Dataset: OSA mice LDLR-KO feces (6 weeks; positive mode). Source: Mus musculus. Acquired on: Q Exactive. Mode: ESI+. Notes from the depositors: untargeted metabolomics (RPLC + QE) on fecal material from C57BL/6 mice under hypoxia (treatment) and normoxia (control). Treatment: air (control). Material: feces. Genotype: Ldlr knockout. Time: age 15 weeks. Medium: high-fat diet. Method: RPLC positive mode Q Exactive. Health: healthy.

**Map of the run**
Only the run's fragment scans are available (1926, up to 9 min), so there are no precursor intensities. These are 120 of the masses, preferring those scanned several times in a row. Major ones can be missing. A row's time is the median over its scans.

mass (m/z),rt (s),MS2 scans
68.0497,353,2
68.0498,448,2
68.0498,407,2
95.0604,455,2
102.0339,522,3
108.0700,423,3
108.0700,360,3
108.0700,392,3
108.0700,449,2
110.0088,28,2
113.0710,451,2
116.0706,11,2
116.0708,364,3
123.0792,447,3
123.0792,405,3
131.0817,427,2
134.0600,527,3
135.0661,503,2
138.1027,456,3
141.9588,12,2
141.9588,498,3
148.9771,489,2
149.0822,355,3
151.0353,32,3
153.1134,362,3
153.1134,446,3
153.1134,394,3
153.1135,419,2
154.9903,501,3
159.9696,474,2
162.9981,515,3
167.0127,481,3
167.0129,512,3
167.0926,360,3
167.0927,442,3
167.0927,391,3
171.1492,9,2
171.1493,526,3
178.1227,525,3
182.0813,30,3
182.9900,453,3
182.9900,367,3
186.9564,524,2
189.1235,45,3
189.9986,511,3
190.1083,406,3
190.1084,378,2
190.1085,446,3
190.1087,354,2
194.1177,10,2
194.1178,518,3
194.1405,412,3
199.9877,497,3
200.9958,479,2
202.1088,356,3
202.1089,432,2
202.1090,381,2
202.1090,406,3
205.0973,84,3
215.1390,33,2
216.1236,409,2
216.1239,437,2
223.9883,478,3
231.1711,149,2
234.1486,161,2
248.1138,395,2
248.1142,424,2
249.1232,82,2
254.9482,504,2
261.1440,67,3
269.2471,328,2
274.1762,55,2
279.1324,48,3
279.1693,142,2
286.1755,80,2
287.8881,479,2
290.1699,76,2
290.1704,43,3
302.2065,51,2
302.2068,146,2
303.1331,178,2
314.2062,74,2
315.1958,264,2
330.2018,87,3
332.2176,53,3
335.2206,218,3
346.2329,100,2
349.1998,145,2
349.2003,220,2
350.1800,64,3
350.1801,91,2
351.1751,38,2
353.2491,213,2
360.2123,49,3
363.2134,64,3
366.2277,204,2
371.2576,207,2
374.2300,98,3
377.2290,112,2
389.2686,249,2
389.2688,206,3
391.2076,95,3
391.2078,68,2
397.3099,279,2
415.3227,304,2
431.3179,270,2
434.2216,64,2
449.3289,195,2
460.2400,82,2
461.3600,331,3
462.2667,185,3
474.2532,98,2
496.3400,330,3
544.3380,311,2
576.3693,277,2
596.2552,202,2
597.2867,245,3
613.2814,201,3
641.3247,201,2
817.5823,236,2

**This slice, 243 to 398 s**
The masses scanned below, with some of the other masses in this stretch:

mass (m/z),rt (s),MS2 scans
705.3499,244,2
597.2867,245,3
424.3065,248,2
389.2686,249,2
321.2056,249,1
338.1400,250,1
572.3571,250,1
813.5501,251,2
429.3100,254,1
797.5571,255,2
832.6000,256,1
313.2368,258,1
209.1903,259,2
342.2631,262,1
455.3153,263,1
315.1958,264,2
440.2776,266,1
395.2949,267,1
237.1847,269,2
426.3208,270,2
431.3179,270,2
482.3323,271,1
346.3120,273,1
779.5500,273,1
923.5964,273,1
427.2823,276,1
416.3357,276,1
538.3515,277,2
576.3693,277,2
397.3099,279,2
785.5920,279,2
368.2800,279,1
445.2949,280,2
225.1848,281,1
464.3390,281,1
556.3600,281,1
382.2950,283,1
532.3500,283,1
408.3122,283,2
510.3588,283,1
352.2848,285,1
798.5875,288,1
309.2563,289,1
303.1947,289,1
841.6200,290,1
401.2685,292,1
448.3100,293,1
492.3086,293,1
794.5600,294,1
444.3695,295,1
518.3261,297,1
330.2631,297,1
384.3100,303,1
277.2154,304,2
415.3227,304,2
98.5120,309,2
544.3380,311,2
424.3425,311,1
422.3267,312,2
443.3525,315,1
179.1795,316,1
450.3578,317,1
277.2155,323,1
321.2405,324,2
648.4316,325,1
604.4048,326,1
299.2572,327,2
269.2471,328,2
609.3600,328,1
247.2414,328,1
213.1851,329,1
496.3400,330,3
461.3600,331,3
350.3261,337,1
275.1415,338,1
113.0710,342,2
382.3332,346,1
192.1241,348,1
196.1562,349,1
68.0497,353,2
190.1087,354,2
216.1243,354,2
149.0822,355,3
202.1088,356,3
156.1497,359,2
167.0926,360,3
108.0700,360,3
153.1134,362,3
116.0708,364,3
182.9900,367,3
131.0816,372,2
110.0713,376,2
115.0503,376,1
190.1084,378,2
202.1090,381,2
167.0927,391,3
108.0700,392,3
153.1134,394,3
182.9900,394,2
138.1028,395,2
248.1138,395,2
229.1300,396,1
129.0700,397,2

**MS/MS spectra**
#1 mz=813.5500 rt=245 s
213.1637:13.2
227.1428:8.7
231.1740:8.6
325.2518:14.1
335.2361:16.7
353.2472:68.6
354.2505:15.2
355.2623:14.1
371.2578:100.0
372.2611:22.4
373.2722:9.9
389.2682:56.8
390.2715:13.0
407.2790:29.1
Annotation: Composition C48H77O10+; not identified further.
Annotated peaks: m/z 407.2790 C24H39O5+ | m/z 389.2682 C24H37O4+ | m/z 373.2722 C24H37O3+ | m/z 371.2578 C24H35O3+ | m/z 355.2623 C24H35O2+ | m/z 353.2472 C24H33O2+ | m/z 335.2361 C24H31O+ | m/z 325.2518 C23H33O+ | m/z 231.1740 C16H23O+ | m/z 227.1428 C16H19O+ | m/z 213.1637 C16H21+

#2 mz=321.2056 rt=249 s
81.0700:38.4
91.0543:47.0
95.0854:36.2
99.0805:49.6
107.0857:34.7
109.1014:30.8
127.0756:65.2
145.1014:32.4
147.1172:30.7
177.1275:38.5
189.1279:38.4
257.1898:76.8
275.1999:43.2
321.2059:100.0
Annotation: C19H29O4+; most likely C19H28O4 as [M+H]+. No structure assigned.
Annotated peaks: m/z 321.2059 C19H29O4+ (precursor) | m/z 275.1999 C18H27O2+ loss of CH2O2 | m/z 257.1898 C18H25O+ loss of CH2O2 + H2O | m/z 189.1279 C13H17O+ | m/z 177.1275 C12H17O+ | m/z 147.1172 C11H15+ | m/z 145.1014 C11H13+ | m/z 127.0756 C7H11O2+ | m/z 109.1014 C8H13+ | m/z 107.0857 C8H11+ | m/z 99.0805 C6H11O+ | m/z 95.0854 C7H11+ | m/z 91.0543 C7H7+ | m/z 81.0700 C6H9+

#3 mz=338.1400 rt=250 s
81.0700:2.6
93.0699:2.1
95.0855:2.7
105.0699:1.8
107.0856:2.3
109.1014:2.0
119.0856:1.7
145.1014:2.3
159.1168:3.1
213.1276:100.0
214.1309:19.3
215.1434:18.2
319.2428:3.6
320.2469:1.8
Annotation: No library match. Tentative formulas, best first: C20H20NO4+ 0.13.

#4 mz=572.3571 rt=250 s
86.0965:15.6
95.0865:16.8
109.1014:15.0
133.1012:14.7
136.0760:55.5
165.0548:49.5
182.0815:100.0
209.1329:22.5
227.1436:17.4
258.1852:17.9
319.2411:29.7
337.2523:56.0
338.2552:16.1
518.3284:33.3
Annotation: C33H50NO7+; most likely C33H49NO7 as [M+H]+. No structure assigned.
Annotated peaks: m/z 518.3284 C33H44NO4+ loss of 3 H2O | m/z 337.2523 C24H33O+ | m/z 319.2411 C24H31+ | m/z 258.1852 C17H24NO+ | m/z 227.1436 C16H19O+ | m/z 209.1329 C16H17+ | m/z 182.0815 C9H12NO3+ | m/z 165.0548 C9H9O3+ | m/z 136.0760 C8H10NO+ | m/z 133.1012 C10H13+ | m/z 109.1014 C8H13+ | m/z 95.0865 C7H11+ | m/z 86.0965 C5H12N+

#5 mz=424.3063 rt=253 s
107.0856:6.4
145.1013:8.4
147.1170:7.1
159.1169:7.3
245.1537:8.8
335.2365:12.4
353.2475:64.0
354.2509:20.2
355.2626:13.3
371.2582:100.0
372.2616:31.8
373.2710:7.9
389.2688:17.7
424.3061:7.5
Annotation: [M+NH4]+ of C24H38O5; probably 3-Dehydrocholic acid, CC(CCC(=O)O)C1CCC2C3C(O)CC4CC(=O)CCC4(C)C3CC(O)C12C or a near isomer.
Ranked candidates for C24H38O5 [M+NH4]+: 3-Dehydrocholic acid, CC(CCC(=O)O)C1CCC2C3C(O)CC4CC(=O)CCC4(C)C3CC(O)C12C 38% | other 62%
Annotated peaks: m/z 424.3061 C24H42NO5+ (precursor) | m/z 389.2688 C24H37O4+ loss of H2O + NH3 | m/z 371.2582 C24H35O3+ loss of 2 H2O + NH3 | m/z 353.2475 C24H33O2+ | m/z 335.2365 C24H31O+ | m/z 159.1169 C12H15+ | m/z 147.1170 C11H15+ | m/z 145.1013 C11H13+ | m/z 107.0856 C8H11+

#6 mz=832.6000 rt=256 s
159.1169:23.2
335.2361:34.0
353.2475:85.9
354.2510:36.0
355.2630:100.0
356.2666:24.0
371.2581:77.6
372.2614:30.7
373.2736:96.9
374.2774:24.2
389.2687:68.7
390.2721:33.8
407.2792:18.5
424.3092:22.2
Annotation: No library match. Formula: undetermined. Low-mass fragments fit 159.1169 C12H15+.

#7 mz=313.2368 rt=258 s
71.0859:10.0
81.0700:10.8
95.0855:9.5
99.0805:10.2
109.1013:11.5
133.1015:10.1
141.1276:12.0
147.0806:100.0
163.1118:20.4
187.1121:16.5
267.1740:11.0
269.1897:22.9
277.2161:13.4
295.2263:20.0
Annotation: Composition C18H33O4+; not identified further.
Annotated peaks: m/z 295.2263 C18H31O3+ loss of H2O | m/z 277.2161 C18H29O2+ loss of 2 H2O | m/z 163.1118 C11H15O+ | m/z 147.0806 C10H11O+ | m/z 141.1276 C9H17O+ | m/z 133.1015 C10H13+ | m/z 109.1013 C8H13+ | m/z 99.0805 C6H11O+ | m/z 95.0855 C7H11+ | m/z 81.0700 C6H9+ | m/z 71.0859 C5H11+

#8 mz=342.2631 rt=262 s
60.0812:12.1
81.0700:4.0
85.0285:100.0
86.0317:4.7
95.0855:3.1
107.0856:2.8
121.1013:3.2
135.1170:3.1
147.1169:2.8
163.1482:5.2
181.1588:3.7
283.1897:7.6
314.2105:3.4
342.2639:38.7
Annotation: Lipid: CAR 12:1 (C19H35NO4, [M+H]+). The chain is known only by its carbons and double bonds.
Annotated peaks: m/z 342.2639 C19H36NO4+ (precursor) | m/z 283.1897 C16H27O4+ loss of C3H9N | m/z 163.1482 C12H19+ | m/z 85.0285 C4H5O2+ | m/z 60.0812 C3H10N+

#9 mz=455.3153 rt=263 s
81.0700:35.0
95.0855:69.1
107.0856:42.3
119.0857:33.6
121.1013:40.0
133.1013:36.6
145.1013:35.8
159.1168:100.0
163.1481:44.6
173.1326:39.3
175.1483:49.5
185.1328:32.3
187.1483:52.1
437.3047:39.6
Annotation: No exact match. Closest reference: Asiatic Acid, CC1CCC2(C(=O)O)CCC3(C)C(=CCC4C5(C)CC(O)C(O)C(C)(CO)C5CCC43C)C2C1C ([M+H-H2O]+ 471.3469), shifted by -16.0313 (-CH4). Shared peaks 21, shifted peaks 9. Ion formula C29H43O4+. Treat the relationship as a lead only.
Annotated peaks: m/z 437.3047 C29H41O3+ loss of H2O | m/z 187.1483 C14H19+ | m/z 185.1328 C14H17+ | m/z 175.1483 C13H19+ | m/z 173.1326 C13H17+ | m/z 163.1481 C12H19+ | m/z 159.1168 C12H15+ | m/z 145.1013 C11H13+ | m/z 133.1013 C10H13+ | m/z 121.1013 C9H13+ | m/z 119.0857 C9H11+ | m/z 107.0856 C8H11+ | m/z 95.0855 C7H11+ | m/z 81.0700 C6H9+

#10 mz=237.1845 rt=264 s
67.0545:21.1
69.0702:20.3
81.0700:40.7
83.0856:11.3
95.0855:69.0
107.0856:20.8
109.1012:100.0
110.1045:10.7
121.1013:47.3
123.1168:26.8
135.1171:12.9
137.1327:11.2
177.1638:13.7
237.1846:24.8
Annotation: C15H25O2+; most likely C15H24O2 as [M+H]+. No structure assigned.
Annotated peaks: m/z 237.1846 C15H25O2+ (precursor) | m/z 177.1638 C13H21+ loss of C2H4O2 | m/z 137.1327 C10H17+ | m/z 135.1171 C10H15+ | m/z 123.1168 C9H15+ | m/z 121.1013 C9H13+ | m/z 109.1012 C8H13+ | m/z 107.0856 C8H11+ | m/z 95.0855 C7H11+ | m/z 83.0856 C6H11+ | m/z 81.0700 C6H9+ | m/z 69.0702 C5H9+ | m/z 67.0545 C5H7+

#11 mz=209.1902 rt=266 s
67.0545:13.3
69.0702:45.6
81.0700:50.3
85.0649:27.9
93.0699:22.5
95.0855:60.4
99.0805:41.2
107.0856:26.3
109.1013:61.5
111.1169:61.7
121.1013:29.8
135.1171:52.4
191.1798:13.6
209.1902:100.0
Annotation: Composition C14H25O+; not identified further.
Annotated peaks: m/z 209.1902 C14H25O+ (precursor) | m/z 191.1798 C14H23+ loss of H2O | m/z 135.1171 C10H15+ loss of C4H10O | m/z 121.1013 C9H13+ loss of C5H12O | m/z 111.1169 C8H15+ loss of C6H10O | m/z 109.1013 C8H13+ | m/z 107.0856 C8H11+ | m/z 99.0805 C6H11O+ | m/z 95.0855 C7H11+ | m/z 93.0699 C7H9+ | m/z 85.0649 C5H9O+ | m/z 81.0700 C6H9+ | m/z 69.0702 C5H9+ | m/z 67.0545 C5H7+

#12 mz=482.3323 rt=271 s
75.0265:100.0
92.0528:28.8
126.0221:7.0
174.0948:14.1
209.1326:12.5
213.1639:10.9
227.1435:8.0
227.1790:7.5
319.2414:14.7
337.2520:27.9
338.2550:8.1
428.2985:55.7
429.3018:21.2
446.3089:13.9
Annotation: C27H48NO4S+; most likely C27H47NO4S as [M+H]+. No structure assigned.
Ranked candidates for C27H47NO4S [M+H]+: CSCCNC(=O)CCC(C)C1CCC2C3C(O)CC4CC(O)CCC4(C)C3CC(O)C12C 45% | CSCCNC(=O)CCC(C)C1CCC2C3C(O)C(O)C4CC(O)CCC4(C)C3CCC12C 14% | CSCCNC(=O)CCC(C)C1C(O)CC2C3C(O)CC4CC(O)CCC4(C)C3CCC21C (in silico) 3% | other 38%
Annotated peaks: m/z 446.3089 C27H44NO2S+ loss of 2 H2O | m/z 428.2985 C27H42NOS+ loss of 3 H2O | m/z 337.2520 C24H33O+ | m/z 319.2414 C24H31+ | m/z 227.1790 C17H23+ | m/z 227.1435 C16H19O+ | m/z 213.1639 C16H21+ | m/z 209.1326 C16H17+ | m/z 174.0948 C8H16NOS+ | m/z 126.0221 C2H8NO3S+ | m/z 92.0528 C3H10NS+ | m/z 75.0265 C3H7S+

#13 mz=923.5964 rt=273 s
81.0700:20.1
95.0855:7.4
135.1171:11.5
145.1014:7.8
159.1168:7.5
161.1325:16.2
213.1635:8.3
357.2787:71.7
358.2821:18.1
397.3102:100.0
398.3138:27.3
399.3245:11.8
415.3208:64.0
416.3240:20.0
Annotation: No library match. Formula: undetermined. Low-mass fragments fit 161.1325 C12H17+, 159.1168 C12H15+, 145.1014 C11H13+, 135.1171 C10H15+, 95.0855 C7H11+, 81.0700 C6H9+.

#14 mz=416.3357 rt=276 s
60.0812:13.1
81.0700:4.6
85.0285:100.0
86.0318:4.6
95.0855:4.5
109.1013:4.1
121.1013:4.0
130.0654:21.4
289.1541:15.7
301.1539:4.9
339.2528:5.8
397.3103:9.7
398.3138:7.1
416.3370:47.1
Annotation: Level 3: CAR 16:0;O | C23H45NO5 | [M+H]+.
Annotated peaks: m/z 416.3370 C23H46NO5+ (precursor) | m/z 339.2528 C20H35O4+ | m/z 130.0654 C9H8N+ | m/z 109.1013 C8H13+ | m/z 95.0855 C7H11+ | m/z 85.0285 C4H5O2+ | m/z 81.0700 C6H9+ | m/z 60.0812 C3H10N+

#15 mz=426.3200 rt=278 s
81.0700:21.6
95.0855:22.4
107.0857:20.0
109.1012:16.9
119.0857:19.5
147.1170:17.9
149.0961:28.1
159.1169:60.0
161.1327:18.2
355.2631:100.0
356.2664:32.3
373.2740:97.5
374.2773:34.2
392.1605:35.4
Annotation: Composition C24H44NO5+; not identified further.
Annotated peaks: m/z 373.2740 C24H37O3+ loss of 2 H2O + NH3 | m/z 355.2631 C24H35O2+ | m/z 161.1327 C12H17+ | m/z 159.1169 C12H15+ | m/z 149.0961 C10H13O+ | m/z 147.1170 C11H15+ | m/z 119.0857 C9H11+ | m/z 109.1012 C8H13+ | m/z 107.0857 C8H11+ | m/z 95.0855 C7H11+ | m/z 81.0700 C6H9+

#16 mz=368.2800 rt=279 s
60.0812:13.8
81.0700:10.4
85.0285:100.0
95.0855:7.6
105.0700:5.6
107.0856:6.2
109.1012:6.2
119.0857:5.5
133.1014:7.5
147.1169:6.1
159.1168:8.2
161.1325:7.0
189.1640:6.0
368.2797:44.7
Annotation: Composition C21H38NO4+; not identified further.
Annotated peaks: m/z 368.2797 C21H38NO4+ (precursor) | m/z 189.1640 C14H21+ | m/z 161.1325 C12H17+ | m/z 159.1168 C12H15+ | m/z 147.1169 C11H15+ | m/z 133.1014 C10H13+ | m/z 119.0857 C9H11+ | m/z 109.1012 C8H13+ | m/z 107.0856 C8H11+ | m/z 105.0700 C8H9+ | m/z 95.0855 C7H11+ | m/z 85.0285 C4H5O2+ | m/z 81.0700 C6H9+ | m/z 60.0812 C3H10N+

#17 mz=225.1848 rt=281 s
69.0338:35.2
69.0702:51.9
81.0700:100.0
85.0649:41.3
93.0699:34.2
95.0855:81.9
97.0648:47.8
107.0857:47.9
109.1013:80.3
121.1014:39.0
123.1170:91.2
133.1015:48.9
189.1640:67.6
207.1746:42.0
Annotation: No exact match. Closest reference: 12-Hydroxy lauric acid, O=C(O)CCCCCCCCCCCO ([M+H-H2O]+ 199.1693), shifted by +26.0157 (+C2H2). 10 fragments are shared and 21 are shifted. That gives C14H25O2+. Reads as C2H2 more (two carbons and a double bond). The link is tentative.
Annotated peaks: m/z 207.1746 C14H23O+ loss of H2O | m/z 189.1640 C14H21+ loss of 2 H2O | m/z 123.1170 C9H15+ | m/z 121.1014 C9H13+ | m/z 109.1013 C8H13+ | m/z 107.0857 C8H11+ | m/z 97.0648 C6H9O+ | m/z 95.0855 C7H11+ | m/z 93.0699 C7H9+ | m/z 85.0649 C5H9O+ | m/z 81.0700 C6H9+ | m/z 69.0702 C5H9+ | m/z 69.0338 C4H5O+

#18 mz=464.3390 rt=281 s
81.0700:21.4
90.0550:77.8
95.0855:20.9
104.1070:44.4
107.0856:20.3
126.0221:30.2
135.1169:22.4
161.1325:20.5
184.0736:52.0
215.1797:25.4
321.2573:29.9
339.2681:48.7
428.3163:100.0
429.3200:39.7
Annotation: Putatively Alanine conjugated chenodeoxycholic acid (C27H45NO5, [M+H]+): CC(NC(=O)CCC(C)C1CCC2C3C(O)CC4CC(O)CCC4(C)C3CCC12C)C(=O)O.
Annotated peaks: m/z 428.3163 C27H42NO3+ loss of 2 H2O | m/z 339.2681 C24H35O+ | m/z 321.2573 C24H33+ | m/z 215.1797 C16H23+ | m/z 161.1325 C12H17+ | m/z 135.1169 C10H15+ | m/z 107.0856 C8H11+ | m/z 104.1070 C5H14NO+ | m/z 95.0855 C7H11+ | m/z 90.0550 C3H8NO2+ | m/z 81.0700 C6H9+

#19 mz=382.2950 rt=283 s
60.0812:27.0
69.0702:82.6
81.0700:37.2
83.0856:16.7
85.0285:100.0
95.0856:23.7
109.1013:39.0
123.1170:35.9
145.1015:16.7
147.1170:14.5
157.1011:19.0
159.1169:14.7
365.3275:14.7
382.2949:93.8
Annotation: Composition C22H40NO4+; not identified further.
Annotated peaks: m/z 382.2949 C22H40NO4+ (precursor) | m/z 159.1169 C12H15+ | m/z 157.1011 C12H13+ | m/z 147.1170 C11H15+ | m/z 145.1015 C11H13+ | m/z 123.1170 C9H15+ | m/z 109.1013 C8H13+ | m/z 95.0856 C7H11+ | m/z 85.0285 C4H5O2+ | m/z 83.0856 C6H11+ | m/z 81.0700 C6H9+ | m/z 69.0702 C5H9+ | m/z 60.0812 C3H10N+

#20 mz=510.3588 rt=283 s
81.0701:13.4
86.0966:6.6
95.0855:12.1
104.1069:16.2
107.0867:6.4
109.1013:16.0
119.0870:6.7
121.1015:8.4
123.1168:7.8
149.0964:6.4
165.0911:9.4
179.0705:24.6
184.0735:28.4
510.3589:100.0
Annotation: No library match. Formula: undetermined. Low-mass fragments fit 149.0964 C10H13O+, 123.1168 C9H15+, 121.1015 C9H13+, 109.1013 C8H13+, 104.1069 C5H14NO+, 95.0855 C7H11+, 86.0966 C5H12N+, 81.0701 C6H9+. Commonly read as 104.1069 (choline), though other structures fit.

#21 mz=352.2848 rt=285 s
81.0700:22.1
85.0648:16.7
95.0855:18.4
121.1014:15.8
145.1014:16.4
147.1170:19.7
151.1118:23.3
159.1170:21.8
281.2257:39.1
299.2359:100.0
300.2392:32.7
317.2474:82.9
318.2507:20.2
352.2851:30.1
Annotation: Composition C21H38NO3+; not identified further.
Annotated peaks: m/z 352.2851 C21H38NO3+ (precursor) | m/z 317.2474 C21H33O2+ loss of H2O + NH3 | m/z 299.2359 C21H31O+ loss of 2 H2O + NH3 | m/z 281.2257 C21H29+ | m/z 159.1170 C12H15+ | m/z 151.1118 C10H15O+ | m/z 147.1170 C11H15+ | m/z 145.1014 C11H13+ | m/z 121.1014 C9H13+ | m/z 95.0855 C7H11+ | m/z 85.0648 C5H9O+ | m/z 81.0700 C6H9+

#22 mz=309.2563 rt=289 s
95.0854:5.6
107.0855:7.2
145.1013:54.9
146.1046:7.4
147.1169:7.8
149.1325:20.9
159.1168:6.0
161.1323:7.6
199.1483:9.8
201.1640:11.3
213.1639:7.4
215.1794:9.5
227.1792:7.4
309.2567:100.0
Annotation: Composition C23H33+; not identified further. Possibly formed in the source.
Annotated peaks: m/z 309.2567 C23H33+ (precursor) | m/z 227.1792 C17H23+ loss of C6H10 | m/z 215.1794 C16H23+ loss of C7H10 | m/z 213.1639 C16H21+ loss of C7H12 | m/z 201.1640 C15H21+ | m/z 199.1483 C15H19+ | m/z 161.1323 C12H17+ | m/z 159.1168 C12H15+ | m/z 149.1325 C11H17+ | m/z 147.1169 C11H15+ | m/z 145.1013 C11H13+ | m/z 107.0855 C8H11+ | m/z 95.0854 C7H11+

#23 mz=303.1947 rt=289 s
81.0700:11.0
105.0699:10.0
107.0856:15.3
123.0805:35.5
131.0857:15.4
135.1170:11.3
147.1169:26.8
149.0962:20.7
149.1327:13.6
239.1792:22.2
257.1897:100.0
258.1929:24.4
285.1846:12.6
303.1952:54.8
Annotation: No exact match. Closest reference: a known compound, C=C1CCC2C(C)(C(=O)O)CCCC2(C)C1CCC(=CCO)CO ([M+H-H2O]+ 319.2268), shifted by -16.0313 (-CH4). (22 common, 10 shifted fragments) That gives C19H27O3+. The scaffold is a hypothesis.
Annotated peaks: m/z 303.1952 C19H27O3+ (precursor) | m/z 285.1846 C19H25O2+ loss of H2O | m/z 257.1897 C18H25O+ loss of CH2O2 | m/z 239.1792 C18H23+ loss of CH2O2 + H2O | m/z 149.1327 C11H17+ | m/z 149.0962 C10H13O+ | m/z 147.1169 C11H15+ | m/z 135.1170 C10H15+ | m/z 131.0857 C10H11+ | m/z 107.0856 C8H11+ | m/z 105.0699 C8H9+ | m/z 81.0700 C6H9+

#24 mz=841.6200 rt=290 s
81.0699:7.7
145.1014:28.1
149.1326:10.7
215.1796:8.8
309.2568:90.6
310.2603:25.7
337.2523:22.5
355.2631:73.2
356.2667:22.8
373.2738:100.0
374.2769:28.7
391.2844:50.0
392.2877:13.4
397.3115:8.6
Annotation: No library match. Formula: undetermined. Low-mass fragments fit 149.1326 C11H17+, 145.1014 C11H13+, 81.0699 C6H9+.

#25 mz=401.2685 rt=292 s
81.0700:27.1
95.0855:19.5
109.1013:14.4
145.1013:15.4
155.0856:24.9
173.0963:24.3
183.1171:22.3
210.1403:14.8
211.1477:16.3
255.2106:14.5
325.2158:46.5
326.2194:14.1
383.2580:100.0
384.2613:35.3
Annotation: Composition C25H37O4+; not identified further.
Ranked candidates for C25H36O4 [M+H]+: Neocyclocitrinol C, CC(=CC(O)C(C)O)C1CCC2C3=CC(=O)C4CC(=CCC(O)C4)C3CCC12C 10% | Cyclocitrinol, CC(O)C=CC(C)(O)C1CCC2C3=CC(=O)C4CC(=CCC(O)C4)C3CCC21C 9% | Isocyclocitrinol B, CC=CC(O)C(C)(O)C1CCC2C3=CC(=O)C4CC(=CCC(O)C4)C3CCC21C 5% | other 76%
Annotated peaks: m/z 383.2580 C25H35O3+ loss of H2O | m/z 325.2158 C22H29O2+ loss of C3H8O2 | m/z 255.2106 C19H27+ | m/z 211.1477 C16H19+ | m/z 210.1403 C16H18+• | m/z 183.1171 C14H15+ | m/z 173.0963 C12H13O+ | m/z 155.0856 C12H11+ | m/z 145.1013 C11H13+ | m/z 109.1013 C8H13+ | m/z 95.0855 C7H11+ | m/z 81.0700 C6H9+

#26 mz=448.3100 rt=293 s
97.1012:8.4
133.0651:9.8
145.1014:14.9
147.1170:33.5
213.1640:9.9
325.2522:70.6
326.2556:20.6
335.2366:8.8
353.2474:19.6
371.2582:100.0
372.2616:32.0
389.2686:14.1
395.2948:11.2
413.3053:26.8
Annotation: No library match. Formula: undetermined. Low-mass fragments fit 147.1170 C11H15+, 145.1014 C11H13+, 97.1012 C7H13+.

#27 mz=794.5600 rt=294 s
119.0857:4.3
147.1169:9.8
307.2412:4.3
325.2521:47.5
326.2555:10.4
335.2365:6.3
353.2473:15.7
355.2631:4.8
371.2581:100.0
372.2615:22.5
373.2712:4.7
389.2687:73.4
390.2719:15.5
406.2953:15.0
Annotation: Tentative composition C48H76NO8+. This ion alone may not settle the call.
Annotated peaks: m/z 406.2953 C24H40NO4+ | m/z 389.2687 C24H37O4+ | m/z 371.2581 C24H35O3+ | m/z 355.2631 C24H35O2+ | m/z 353.2473 C24H33O2+ | m/z 335.2365 C24H31O+ | m/z 325.2521 C23H33O+ | m/z 307.2412 C23H31+ | m/z 147.1169 C11H15+ | m/z 119.0857 C9H11+

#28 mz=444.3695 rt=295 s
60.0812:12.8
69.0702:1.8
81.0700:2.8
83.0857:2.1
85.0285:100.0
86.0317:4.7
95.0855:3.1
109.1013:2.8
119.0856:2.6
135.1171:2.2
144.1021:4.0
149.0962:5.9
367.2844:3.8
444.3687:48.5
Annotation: Level 3: CAR 18:0;O | C25H49NO5 | [M+H]+. Only the carbons, unsaturation and extra oxygens of the chain are known.
Annotated peaks: m/z 444.3687 C25H50NO5+ (precursor) | m/z 149.0962 C10H13O+ | m/z 85.0285 C4H5O2+ | m/z 60.0812 C3H10N+

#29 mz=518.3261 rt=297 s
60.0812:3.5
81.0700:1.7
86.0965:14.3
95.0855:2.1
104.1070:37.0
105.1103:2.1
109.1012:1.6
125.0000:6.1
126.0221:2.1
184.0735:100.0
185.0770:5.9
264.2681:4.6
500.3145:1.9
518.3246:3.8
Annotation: Level 3: LPC 18:3 | C26H48NO7P | [M+H]+. Double-bond position and branching are not determined.
Annotated peaks: m/z 518.3246 C26H49NO7P+ (precursor) | m/z 264.2681 C18H34N+ | m/z 184.0735 C5H15NO4P+ | m/z 125.0000 C2H6O4P+ | m/z 104.1070 C5H14NO+ | m/z 86.0965 C5H12N+

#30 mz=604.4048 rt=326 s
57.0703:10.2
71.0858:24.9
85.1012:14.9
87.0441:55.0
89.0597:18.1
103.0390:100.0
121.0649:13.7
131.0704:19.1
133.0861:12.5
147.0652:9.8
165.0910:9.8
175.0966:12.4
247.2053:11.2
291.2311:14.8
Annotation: Tentatively CCCCCCCCCc1ccc(OCCOCCOCCOCCOCCOCCOCCOCC(=O)O)cc1 or a related isomer (C31H54O10, [M+NH4]+). Likely class: Phenol ethers.
Ranked candidates for C31H54O10 [M+NH4]+: CCCCCCCCCc1ccc(OCCOCCOCCOCCOCCOCCOCCOCC(=O)O)cc1 39% | CCC(C)CCC(CC)c1ccc(OCCOCCOCCOCCOCCOCCOCCOCC(=O)O)cc1 5% | CCCCCCC(C)(C)c1ccc(OCCOCCOCCOCCOCCOCCOCCOCC(=O)O)cc1 (in silico) 3% | other 53%
Annotated peaks: m/z 291.2311 C19H31O2+ | m/z 247.2053 C17H27O+ | m/z 175.0966 C8H15O4+ | m/z 165.0910 C10H13O2+ | m/z 147.0652 C6H11O4+ | m/z 133.0861 C6H13O3+ | m/z 131.0704 C6H11O3+ | m/z 121.0649 C8H9O+ | m/z 103.0390 C4H7O3+ | m/z 89.0597 C4H9O2+ | m/z 87.0441 C4H7O2+ | m/z 85.1012 C6H13+ | m/z 71.0858 C5H11+ | m/z 57.0703 C4H9+

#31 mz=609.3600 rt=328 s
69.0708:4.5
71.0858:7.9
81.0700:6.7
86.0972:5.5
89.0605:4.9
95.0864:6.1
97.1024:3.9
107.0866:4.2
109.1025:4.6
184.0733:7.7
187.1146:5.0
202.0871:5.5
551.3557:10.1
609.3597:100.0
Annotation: Comes out with scan 30, and the two masses fit one molecule, C31H54O10, as [M+NH4]+ there and [M+Na]+ here. Without that clue: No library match. Formula: undetermined. Low-mass fragments fit 107.0866 C8H11+, 95.0864 C7H11+, 89.0605 C4H9O2+, 86.0972 C5H12N+, 81.0700 C6H9+, 71.0858 C5H11+, 69.0708 C5H9+. Commonly read as 89.0605 (polyethylene glycol unit), though other structures fit.

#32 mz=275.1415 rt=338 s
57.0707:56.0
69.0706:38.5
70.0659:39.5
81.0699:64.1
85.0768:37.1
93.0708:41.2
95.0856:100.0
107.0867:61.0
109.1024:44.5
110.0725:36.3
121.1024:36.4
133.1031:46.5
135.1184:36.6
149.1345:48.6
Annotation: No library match. Formula: undetermined. Low-mass fragments fit 95.0856 C7H11+, 93.0708 C7H9+, 85.0768 C4H9N2+, 81.0699 C6H9+, 70.0659 C4H8N+, 69.0706 C5H9+, 57.0707 C4H9+. Commonly read as 70.0659 (proline immonium), though other structures fit.

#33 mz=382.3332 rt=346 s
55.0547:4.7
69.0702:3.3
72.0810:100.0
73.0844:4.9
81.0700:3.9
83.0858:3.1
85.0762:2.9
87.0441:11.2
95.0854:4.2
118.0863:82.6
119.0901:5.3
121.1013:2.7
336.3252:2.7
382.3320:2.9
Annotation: A weak lead: FA 18:1 amide of valine, C23H43NO3, [M+H]+.
Annotated peaks: m/z 382.3320 C23H44NO3+ (precursor) | m/z 118.0863 C5H12NO2+ | m/z 95.0854 C7H11+ | m/z 87.0441 C4H7O2+ | m/z 72.0810 C4H10N+ | m/z 55.0547 C4H7+

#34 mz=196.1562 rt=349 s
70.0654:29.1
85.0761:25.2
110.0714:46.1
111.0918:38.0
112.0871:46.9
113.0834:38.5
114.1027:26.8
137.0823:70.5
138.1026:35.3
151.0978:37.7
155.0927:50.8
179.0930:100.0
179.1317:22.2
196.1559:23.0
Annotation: Tentative composition C9H18N5+.
Annotated peaks: m/z 196.1559 C9H18N5+ (precursor) | m/z 151.0978 C7H11N4+ loss of C2H7N | m/z 138.1026 C7H12N3+ loss of C2H6N2 | m/z 137.0823 C6H9N4+ loss of C3H9N | m/z 114.1027 C5H12N3+ loss of C4H6N2 | m/z 112.0871 C5H10N3+ loss of C4H8N2 | m/z 111.0918 C6H11N2+ loss of C3H7N3 | m/z 110.0714 C5H8N3+ loss of C4H10N2 | m/z 85.0761 C4H9N2+ | m/z 70.0654 C4H8N+

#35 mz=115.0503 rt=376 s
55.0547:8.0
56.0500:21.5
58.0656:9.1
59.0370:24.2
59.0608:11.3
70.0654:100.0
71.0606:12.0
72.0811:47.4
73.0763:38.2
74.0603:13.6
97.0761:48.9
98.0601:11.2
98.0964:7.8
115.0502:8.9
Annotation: Tentative composition C4H7N2O2+. The call may need more than this one scan. Some main peaks are unassigned, so the spectrum may be mixed.

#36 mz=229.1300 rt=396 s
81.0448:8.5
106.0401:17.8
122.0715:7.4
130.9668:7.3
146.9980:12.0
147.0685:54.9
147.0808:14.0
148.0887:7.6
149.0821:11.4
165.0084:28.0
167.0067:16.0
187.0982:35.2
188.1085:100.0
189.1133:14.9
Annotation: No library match. Formula: undetermined. Low-mass fragments fit 81.0448 C4H5N2+.

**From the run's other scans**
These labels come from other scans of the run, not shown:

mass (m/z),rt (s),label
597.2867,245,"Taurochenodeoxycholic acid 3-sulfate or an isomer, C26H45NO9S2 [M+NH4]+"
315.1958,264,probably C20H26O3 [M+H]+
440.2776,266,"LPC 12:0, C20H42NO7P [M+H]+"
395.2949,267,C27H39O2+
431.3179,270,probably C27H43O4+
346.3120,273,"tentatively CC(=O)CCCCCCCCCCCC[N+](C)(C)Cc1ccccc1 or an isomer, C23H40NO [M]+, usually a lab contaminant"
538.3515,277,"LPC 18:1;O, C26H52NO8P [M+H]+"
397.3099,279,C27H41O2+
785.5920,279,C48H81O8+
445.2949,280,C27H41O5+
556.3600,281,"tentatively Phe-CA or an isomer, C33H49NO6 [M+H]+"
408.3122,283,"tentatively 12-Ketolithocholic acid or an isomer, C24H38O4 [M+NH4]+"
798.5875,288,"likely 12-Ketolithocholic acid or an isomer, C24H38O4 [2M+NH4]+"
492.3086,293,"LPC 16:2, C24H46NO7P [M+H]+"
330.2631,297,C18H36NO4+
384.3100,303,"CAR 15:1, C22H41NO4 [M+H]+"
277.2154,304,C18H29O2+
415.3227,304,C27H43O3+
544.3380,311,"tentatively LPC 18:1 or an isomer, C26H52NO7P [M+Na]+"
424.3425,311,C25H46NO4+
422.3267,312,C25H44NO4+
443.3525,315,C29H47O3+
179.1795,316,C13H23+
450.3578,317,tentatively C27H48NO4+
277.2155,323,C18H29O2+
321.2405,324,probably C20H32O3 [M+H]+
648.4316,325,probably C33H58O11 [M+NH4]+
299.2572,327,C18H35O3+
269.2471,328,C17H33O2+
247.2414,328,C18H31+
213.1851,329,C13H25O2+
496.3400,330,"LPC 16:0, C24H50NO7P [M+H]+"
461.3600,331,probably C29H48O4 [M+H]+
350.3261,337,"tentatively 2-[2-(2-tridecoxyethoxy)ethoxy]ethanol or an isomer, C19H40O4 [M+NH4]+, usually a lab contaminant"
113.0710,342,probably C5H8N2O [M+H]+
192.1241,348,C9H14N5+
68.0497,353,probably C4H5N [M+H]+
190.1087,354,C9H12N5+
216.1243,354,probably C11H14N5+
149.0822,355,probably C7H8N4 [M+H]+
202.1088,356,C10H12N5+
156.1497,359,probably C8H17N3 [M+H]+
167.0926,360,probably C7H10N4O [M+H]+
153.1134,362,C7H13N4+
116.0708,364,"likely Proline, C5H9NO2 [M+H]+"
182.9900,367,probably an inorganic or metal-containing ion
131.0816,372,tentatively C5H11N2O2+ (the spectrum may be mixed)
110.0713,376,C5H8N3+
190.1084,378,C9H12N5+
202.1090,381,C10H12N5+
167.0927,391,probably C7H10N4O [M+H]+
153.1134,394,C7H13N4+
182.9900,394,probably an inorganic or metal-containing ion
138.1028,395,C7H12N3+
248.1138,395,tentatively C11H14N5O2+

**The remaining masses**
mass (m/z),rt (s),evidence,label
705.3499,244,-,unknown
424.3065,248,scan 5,"likely 3-Dehydrocholic acid or an isomer, C24H38O5 [M+NH4]+"
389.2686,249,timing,probably [M+H-H2O]+ of the molecule that gives 424.3065 (likely 3-Dehydrocholic acid or an isomer)
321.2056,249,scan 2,probably C19H28O4 [M+H]+
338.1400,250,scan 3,unknown
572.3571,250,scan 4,probably C33H49NO7 [M+H]+
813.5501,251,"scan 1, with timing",probably [2M+H]+ of the molecule that gives 424.3065 (likely 3-Dehydrocholic acid or an isomer)
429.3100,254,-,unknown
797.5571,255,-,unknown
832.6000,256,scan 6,unknown
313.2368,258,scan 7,C18H33O4+
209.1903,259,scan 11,C14H25O+
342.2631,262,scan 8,"CAR 12:1, C19H35NO4 [M+H]+"
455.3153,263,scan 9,C29H43O4+
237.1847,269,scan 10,probably C15H24O2 [M+H]+
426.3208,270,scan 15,C24H44NO5+
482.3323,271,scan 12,probably C27H47NO4S [M+H]+
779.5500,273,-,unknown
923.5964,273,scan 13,unknown
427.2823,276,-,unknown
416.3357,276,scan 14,"CAR 16:0;O, C23H45NO5 [M+H]+"
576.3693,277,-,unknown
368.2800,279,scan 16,C21H38NO4+
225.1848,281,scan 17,C14H25O2+
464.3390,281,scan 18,"putatively Alanine conjugated chenodeoxycholic acid, C27H45NO5 [M+H]+"
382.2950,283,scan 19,C22H40NO4+
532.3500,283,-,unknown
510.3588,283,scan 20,unknown
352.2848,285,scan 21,C21H38NO3+
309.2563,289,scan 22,probably C23H33+
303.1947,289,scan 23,C19H27O3+
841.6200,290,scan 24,unknown
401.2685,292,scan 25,C25H37O4+
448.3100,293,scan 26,unknown
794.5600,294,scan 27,tentatively C48H76NO8+
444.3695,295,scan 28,"CAR 18:0;O, C25H49NO5 [M+H]+"
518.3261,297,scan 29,"LPC 18:3, C26H48NO7P [M+H]+"
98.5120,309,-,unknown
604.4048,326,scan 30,"tentatively CCCCCCCCCc1ccc(OCCOCCOCCOCCOCCOCCOCCOCC(=O)O)cc1 or an isomer, C31H54O10 [M+NH4]+, usually a lab contaminant"
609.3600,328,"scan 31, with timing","probably [M+Na]+ of the molecule that gives 604.4048 (C31H54O10), usually a lab contaminant"
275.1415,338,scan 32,unknown
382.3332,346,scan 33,"tentatively FA 18:1 amide of valine, C23H43NO3 [M+H]+"
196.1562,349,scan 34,tentatively C9H18N5+
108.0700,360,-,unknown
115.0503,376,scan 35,tentatively C4H7N2O2+ (the spectrum may be mixed)
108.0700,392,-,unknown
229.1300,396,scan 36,unknown
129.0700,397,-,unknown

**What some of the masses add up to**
- At 248 s, 3 masses probably come from one molecule, likely 3-Dehydrocholic acid or an isomer (C24H38O5): 424.3065 [M+NH4]+, 389.2686 [M+H-H2O]+ and 813.5501 [2M+H]+.
- At 326 s, 2 masses probably come from one molecule, tentatively CCCCCCCCCc1ccc(OCCOCCOCCOCCOCCOCCOCCOCC(=O)O)cc1 or an isomer (C31H54O10), usually a lab contaminant: 604.4048 [M+NH4]+ and 609.3600 [M+Na]+.